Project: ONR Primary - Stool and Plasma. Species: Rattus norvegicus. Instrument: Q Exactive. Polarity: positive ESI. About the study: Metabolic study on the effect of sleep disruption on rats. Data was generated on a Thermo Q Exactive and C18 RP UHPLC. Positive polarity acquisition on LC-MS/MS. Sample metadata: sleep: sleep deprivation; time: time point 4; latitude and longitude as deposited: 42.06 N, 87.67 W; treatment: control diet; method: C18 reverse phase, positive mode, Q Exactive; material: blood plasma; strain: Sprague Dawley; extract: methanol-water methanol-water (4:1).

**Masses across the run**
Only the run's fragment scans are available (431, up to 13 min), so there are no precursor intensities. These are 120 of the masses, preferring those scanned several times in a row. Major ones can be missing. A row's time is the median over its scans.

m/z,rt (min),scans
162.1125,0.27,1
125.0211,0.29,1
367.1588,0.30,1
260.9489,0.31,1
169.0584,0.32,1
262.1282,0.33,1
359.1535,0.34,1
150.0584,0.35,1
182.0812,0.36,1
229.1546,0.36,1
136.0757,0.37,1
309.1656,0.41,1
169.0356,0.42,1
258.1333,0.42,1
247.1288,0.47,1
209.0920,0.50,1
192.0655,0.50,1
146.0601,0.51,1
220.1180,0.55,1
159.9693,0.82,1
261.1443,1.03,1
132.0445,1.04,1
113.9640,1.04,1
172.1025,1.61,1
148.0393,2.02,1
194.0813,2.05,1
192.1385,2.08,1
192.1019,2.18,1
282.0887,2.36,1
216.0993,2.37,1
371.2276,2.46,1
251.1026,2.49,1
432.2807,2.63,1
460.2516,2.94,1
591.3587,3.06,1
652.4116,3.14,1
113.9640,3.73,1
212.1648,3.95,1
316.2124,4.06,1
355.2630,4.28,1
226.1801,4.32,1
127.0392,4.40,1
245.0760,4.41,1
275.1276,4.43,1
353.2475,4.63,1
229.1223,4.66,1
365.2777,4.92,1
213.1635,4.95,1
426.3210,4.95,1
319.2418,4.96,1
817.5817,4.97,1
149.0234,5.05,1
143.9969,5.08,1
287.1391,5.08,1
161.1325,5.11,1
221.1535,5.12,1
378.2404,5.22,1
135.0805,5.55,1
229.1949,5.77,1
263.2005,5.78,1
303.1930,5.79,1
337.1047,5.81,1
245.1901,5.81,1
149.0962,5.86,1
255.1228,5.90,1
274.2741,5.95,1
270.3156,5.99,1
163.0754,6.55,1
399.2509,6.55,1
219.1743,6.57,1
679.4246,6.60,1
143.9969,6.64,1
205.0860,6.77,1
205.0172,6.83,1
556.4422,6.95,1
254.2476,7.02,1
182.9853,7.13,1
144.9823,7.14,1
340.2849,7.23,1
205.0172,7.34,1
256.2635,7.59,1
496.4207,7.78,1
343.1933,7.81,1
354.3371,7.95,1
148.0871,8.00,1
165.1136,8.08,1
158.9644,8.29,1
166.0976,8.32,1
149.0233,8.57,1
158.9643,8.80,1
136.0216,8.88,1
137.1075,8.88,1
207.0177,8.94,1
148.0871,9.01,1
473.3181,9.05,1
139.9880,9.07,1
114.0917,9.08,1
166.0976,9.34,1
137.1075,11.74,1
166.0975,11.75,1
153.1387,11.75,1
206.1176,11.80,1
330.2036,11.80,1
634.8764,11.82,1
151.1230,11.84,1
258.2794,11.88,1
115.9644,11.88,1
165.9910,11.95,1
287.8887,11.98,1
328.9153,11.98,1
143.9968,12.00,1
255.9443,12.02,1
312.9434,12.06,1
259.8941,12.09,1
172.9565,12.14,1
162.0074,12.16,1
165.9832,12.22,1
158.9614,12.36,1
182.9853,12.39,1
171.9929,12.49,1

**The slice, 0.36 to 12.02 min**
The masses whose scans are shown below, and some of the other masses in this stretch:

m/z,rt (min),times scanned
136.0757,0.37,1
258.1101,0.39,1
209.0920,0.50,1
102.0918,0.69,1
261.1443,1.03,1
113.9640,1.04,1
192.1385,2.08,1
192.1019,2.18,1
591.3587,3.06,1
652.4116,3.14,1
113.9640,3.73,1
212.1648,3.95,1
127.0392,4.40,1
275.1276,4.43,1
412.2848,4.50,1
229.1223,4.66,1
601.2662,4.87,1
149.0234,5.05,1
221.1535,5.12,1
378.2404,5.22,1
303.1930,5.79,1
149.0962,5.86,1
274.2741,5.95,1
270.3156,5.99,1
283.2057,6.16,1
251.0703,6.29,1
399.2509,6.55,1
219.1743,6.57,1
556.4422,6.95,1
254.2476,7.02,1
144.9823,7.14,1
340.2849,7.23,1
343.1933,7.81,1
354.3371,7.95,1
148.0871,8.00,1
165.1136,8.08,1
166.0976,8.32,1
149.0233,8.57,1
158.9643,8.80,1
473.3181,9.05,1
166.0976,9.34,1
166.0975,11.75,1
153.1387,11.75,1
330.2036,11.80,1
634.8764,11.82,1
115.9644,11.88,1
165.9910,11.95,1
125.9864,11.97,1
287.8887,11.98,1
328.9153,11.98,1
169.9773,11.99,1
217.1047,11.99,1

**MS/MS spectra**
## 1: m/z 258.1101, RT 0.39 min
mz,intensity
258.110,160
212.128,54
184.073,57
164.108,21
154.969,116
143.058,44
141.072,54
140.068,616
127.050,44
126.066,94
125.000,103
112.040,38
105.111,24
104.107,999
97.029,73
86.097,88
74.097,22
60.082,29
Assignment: The ion is C8H21NO6P+. Likely class: Glycerophospholipids.
Assigned peaks: 86.097 = C5H12N+; 97.029 = C5H5O2+; 104.107 = C5H14NO+; 125.000 = C2H6O4P+; 184.073 = C5H15NO4P+; 258.110 = precursor

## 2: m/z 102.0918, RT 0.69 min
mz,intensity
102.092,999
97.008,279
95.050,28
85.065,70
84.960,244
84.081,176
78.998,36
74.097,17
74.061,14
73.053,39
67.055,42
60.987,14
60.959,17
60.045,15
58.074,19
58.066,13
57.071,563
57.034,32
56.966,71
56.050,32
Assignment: The ion is C5H12NO+.
Assigned peaks: 56.050 = C3H6N+; 57.034 = C3H5O+; 57.071 = C4H9+; 67.055 = C5H7+; 84.081 = C5H10N+; 85.065 = C5H9O+; 102.092 = precursor

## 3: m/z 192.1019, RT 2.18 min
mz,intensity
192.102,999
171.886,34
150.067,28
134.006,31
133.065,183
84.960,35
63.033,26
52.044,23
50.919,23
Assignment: The ion is C11H14NO2+.
Assigned peaks: 133.065 = C9H9O+; 150.067 = C9H10O2+•; 192.102 = precursor

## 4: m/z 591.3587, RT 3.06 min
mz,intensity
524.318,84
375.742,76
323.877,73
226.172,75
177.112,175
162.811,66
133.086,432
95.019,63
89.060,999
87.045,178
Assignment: C26H54O14, seen as [M+H]+; assigned to HO-PEG13-OH, OCCOCCOCCOCCOCCOCCOCCOCCOCCOCCOCCOCCOCCO.
Chance of each structure for C26H54O14 [M+H]+: HO-PEG13-OH, OCCOCCOCCOCCOCCOCCOCCOCCOCCOCCOCCOCCOCCO, p=0.94; not listed, p=0.06
Assigned peaks: 87.045 = C4H7O2+; 89.060 = C4H9O2+ from *CCOCCO; 133.086 = C6H13O3+ from *CCOCCOCCO; 177.112 = C8H17O4+ from *CCOCCOCCOCCO

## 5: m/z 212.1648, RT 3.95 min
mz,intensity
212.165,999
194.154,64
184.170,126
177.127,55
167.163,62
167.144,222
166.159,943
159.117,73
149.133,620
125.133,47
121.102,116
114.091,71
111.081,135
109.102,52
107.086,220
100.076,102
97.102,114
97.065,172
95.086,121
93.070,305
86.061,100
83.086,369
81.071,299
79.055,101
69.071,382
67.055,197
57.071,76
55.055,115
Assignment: The ion is C12H22NO2+.
Chance of each structure: azacyclotridecane-2,13-dione, O=C1CCCCCCCCCCC(=O)N1 as [M+H]+, p=0.16; 12-amino-12-oxododecanoic acid, NC(=O)CCCCCCCCCCC(=O)O as [M+H-H2O]+ (in silico), p=0.09; not listed, p=0.75
Assigned peaks: 55.055 = C4H7+; 57.071 = C4H9+; 67.055 = C5H7+; 69.071 = C5H9+; 79.055 = C6H7+; 81.071 = C6H9+; 83.086 = C6H11+; 86.061 = C4H8NO+; 93.070 = C7H9+; 95.086 = C7H11+; 97.065 = C6H9O+; 97.102 = C7H13+; 100.076 = C5H10NO+; 107.086 = C8H11+; 109.102 = C8H13+; 111.081 = C7H11O+; 114.091 = C6H12NO+; 121.102 = C9H13+; 125.133 = C9H17+; 149.133 = C11H17+; 159.117 = C12H15+; 166.159 = C11H20N+; 167.144 = C11H19O+; 177.127 = C12H17O+; 184.170 = C11H22NO+; 194.154 = C12H20NO+; 212.165 = precursor

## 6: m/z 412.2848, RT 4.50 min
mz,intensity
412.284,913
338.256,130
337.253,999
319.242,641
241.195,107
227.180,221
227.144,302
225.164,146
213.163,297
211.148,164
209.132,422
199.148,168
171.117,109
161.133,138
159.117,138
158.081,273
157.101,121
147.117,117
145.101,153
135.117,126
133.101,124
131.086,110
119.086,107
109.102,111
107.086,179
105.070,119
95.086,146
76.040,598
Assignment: Ion C26H38NO3+, likely [M+H-2H2O]+ of C26H41NO5; structure open.
Assigned peaks: 76.040 = C2H6NO2+; 95.086 = C7H11+; 105.070 = C8H9+; 107.086 = C8H11+; 109.102 = C8H13+; 119.086 = C9H11+; 131.086 = C10H11+; 133.101 = C10H13+; 135.117 = C10H15+; 145.101 = C11H13+; 147.117 = C11H15+; 157.101 = C12H13+; 158.081 = C7H12NO3+; 159.117 = C12H15+; 161.133 = C12H17+; 171.117 = C13H15+; 199.148 = C15H19+; 209.132 = C16H17+; 211.148 = C16H19+; 213.163 = C16H21+; 225.164 = C17H21+; 227.144 = C16H19O+; 227.180 = C17H23+; 241.195 = C18H25+; 319.242 = C24H31+; 337.253 = C24H33O+; 412.284 = precursor

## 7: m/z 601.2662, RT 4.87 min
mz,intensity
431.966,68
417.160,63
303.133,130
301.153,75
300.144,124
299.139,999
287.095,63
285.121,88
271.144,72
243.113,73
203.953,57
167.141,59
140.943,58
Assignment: Ion C33H37N4O7+, likely [M+H]+ of C33H36N4O7; structure open.
Assigned peaks: 243.113 = C14H15N2O2+; 271.144 = C16H19N2O2+; 299.139 = C17H19N2O3+; 303.133 = C13H21NO7+•

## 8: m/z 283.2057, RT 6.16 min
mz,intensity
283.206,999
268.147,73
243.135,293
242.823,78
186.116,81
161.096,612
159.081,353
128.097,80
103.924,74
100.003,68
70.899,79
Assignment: The ion is C20H27O+. May be an in-source fragment.
Assigned peaks: 159.081 = C11H11O+; 161.096 = C11H13O+; 283.206 = precursor

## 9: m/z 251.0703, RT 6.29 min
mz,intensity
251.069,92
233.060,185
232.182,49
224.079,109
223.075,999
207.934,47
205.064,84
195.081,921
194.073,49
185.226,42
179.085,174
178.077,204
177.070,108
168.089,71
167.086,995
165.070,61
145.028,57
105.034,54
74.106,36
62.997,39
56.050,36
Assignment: The ion is C16H11O3+.
Assigned peaks: 105.034 = C7H5O+; 145.028 = C9H5O2+; 165.070 = C13H9+; 167.086 = C13H11+; 177.070 = C14H9+; 178.077 = C14H10+•; 179.085 = C14H11+; 195.081 = C14H11O+; 223.075 = C15H11O2+; 233.060 = C16H9O2+; 251.069 = precursor

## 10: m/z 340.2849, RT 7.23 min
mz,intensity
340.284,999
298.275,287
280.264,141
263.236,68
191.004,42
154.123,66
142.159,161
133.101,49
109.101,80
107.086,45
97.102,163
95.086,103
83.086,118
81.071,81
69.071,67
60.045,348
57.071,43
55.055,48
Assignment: The ion is C20H38NO3+.
Assigned peaks: 55.055 = C4H7+; 57.071 = C4H9+; 60.045 = C2H6NO+; 69.071 = C5H9+; 81.071 = C6H9+; 83.086 = C6H11+; 95.086 = C7H11+; 97.102 = C7H13+; 107.086 = C8H11+; 109.101 = C8H13+; 133.101 = C10H13+; 142.159 = C9H20N+; 154.123 = C9H16NO+; 280.264 = C18H34NO+; 298.275 = C18H36NO2+; 340.284 = precursor

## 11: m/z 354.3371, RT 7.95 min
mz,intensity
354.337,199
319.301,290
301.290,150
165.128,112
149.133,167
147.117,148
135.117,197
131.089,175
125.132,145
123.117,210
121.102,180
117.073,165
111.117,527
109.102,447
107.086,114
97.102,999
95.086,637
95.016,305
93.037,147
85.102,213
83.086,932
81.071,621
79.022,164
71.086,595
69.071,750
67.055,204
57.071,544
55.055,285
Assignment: The ion is C22H44NO2+.
Assigned peaks: 55.055 = C4H7+; 57.071 = C4H9+; 67.055 = C5H7+; 69.071 = C5H9+; 71.086 = C5H11+; 81.071 = C6H9+; 83.086 = C6H11+; 85.102 = C6H13+; 95.086 = C7H11+; 97.102 = C7H13+; 107.086 = C8H11+; 109.102 = C8H13+; 111.117 = C8H15+; 121.102 = C9H13+; 123.117 = C9H15+; 125.132 = C9H17+; 135.117 = C10H15+; 147.117 = C11H15+; 149.133 = C11H17+; 165.128 = C11H17O+; 301.290 = C22H37+; 319.301 = C22H39O+; 354.337 = precursor

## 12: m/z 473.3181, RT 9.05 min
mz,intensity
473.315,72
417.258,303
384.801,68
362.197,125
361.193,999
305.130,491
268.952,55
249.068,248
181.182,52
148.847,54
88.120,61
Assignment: Ion C29H46O3P+, likely [M+H]+ of C29H45O3P; structure open.
Chance of each structure for C29H45O3P [M+H]+: CC(C)(C)c1ccc(OP(C)(=O)Oc2ccc(C(C)(C)C)cc2C(C)(C)C)c(C(C)(C)C)c1, p=0.25; bis(2,4-ditert-butylphenyl) methyl phosphite, COP(Oc1ccc(C(C)(C)C)cc1C(C)(C)C)Oc1ccc(C(C)(C)C)cc1C(C)(C)C, p=0.14; Cc1cc(C(C)(C)C)c(OP(O)Oc2ccc(C(C)(C)C)cc2C(C)(C)C)c(C(C)(C)C)c1, p=0.11; not listed, p=0.50
Assigned peaks: 249.068 = C13H14O3P+; 305.130 = C17H22O3P+; 361.193 = C21H30O3P+; 473.315 = precursor

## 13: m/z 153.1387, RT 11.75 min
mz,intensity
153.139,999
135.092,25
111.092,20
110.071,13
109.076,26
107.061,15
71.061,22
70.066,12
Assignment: The ion is C9H17N2+.
Assigned peaks: 70.066 = C4H8N+; 71.061 = C3H7N2+; 109.076 = C6H9N2+; 111.092 = C6H11N2+; 153.139 = precursor

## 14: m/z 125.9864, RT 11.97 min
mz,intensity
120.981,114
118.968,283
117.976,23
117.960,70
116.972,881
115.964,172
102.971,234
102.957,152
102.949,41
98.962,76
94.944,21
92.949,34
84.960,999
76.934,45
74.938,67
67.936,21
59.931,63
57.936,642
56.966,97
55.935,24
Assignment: Reads as inorganic or metal-containing ion.

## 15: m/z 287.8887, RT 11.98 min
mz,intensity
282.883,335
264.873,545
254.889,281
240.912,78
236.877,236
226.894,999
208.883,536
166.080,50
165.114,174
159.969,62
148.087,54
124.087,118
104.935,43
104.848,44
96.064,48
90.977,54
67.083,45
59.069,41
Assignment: Reads as inorganic or metal-containing ion.

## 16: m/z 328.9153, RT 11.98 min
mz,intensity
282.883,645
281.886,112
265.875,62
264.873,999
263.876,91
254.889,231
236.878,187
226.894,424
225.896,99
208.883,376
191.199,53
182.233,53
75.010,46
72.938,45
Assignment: Reads as inorganic or metal-containing ion.

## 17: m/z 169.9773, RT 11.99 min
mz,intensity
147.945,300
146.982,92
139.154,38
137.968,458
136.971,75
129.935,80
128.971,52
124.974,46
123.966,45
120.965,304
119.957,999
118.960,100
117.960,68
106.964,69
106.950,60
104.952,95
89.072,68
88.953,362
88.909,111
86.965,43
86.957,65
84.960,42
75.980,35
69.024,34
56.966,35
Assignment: Reads as inorganic or metal-containing ion.

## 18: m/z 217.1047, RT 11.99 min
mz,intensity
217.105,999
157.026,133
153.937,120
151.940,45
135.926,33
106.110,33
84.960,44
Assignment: Reads as inorganic or metal-containing ion. A better scan would help confirm this.

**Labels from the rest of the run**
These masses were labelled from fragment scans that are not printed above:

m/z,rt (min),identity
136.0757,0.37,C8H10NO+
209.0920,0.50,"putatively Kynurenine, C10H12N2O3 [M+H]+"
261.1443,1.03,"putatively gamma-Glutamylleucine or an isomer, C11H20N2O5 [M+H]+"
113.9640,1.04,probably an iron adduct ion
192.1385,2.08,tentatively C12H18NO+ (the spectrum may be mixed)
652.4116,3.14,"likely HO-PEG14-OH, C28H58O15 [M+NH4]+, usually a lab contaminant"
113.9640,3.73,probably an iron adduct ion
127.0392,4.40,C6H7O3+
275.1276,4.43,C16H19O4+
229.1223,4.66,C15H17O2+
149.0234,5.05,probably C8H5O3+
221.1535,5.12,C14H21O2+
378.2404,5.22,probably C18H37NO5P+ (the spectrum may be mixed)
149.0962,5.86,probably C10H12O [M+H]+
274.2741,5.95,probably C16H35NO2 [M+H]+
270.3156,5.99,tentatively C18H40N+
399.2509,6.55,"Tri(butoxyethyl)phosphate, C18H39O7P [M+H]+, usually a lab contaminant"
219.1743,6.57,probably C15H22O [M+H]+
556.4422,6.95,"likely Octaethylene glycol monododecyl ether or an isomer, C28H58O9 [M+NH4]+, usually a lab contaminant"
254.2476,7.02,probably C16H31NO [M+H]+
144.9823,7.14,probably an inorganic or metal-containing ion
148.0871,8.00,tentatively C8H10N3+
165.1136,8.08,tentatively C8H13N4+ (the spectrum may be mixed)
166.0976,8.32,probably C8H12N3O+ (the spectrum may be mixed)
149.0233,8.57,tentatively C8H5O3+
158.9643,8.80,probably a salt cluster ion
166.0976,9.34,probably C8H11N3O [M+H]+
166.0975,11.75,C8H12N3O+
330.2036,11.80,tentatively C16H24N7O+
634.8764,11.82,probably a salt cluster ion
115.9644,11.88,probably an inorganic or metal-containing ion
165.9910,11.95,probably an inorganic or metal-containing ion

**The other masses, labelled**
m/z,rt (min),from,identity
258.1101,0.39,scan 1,C8H21NO6P+
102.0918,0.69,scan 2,C5H12NO+
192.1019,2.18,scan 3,C11H14NO2+
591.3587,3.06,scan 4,"HO-PEG13-OH, C26H54O14 [M+H]+, usually a lab contaminant"
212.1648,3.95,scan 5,C12H22NO2+
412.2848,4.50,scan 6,probably C26H41NO5 [M+H-2H2O]+
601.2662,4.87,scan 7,probably C33H36N4O7 [M+H]+
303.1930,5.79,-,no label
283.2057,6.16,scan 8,probably C20H27O+
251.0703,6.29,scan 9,C16H11O3+
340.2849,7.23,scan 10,C20H38NO3+
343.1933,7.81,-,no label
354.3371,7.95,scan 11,C22H44NO2+
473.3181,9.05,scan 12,probably C29H45O3P [M+H]+
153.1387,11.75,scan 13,C9H17N2+
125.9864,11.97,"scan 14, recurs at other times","probably an inorganic or metal-containing ion (perhaps background, or a peak's tail)"
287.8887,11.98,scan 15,probably an inorganic or metal-containing ion
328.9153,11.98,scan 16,probably an inorganic or metal-containing ion
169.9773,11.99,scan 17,probably an inorganic or metal-containing ion
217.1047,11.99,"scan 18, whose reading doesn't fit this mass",no label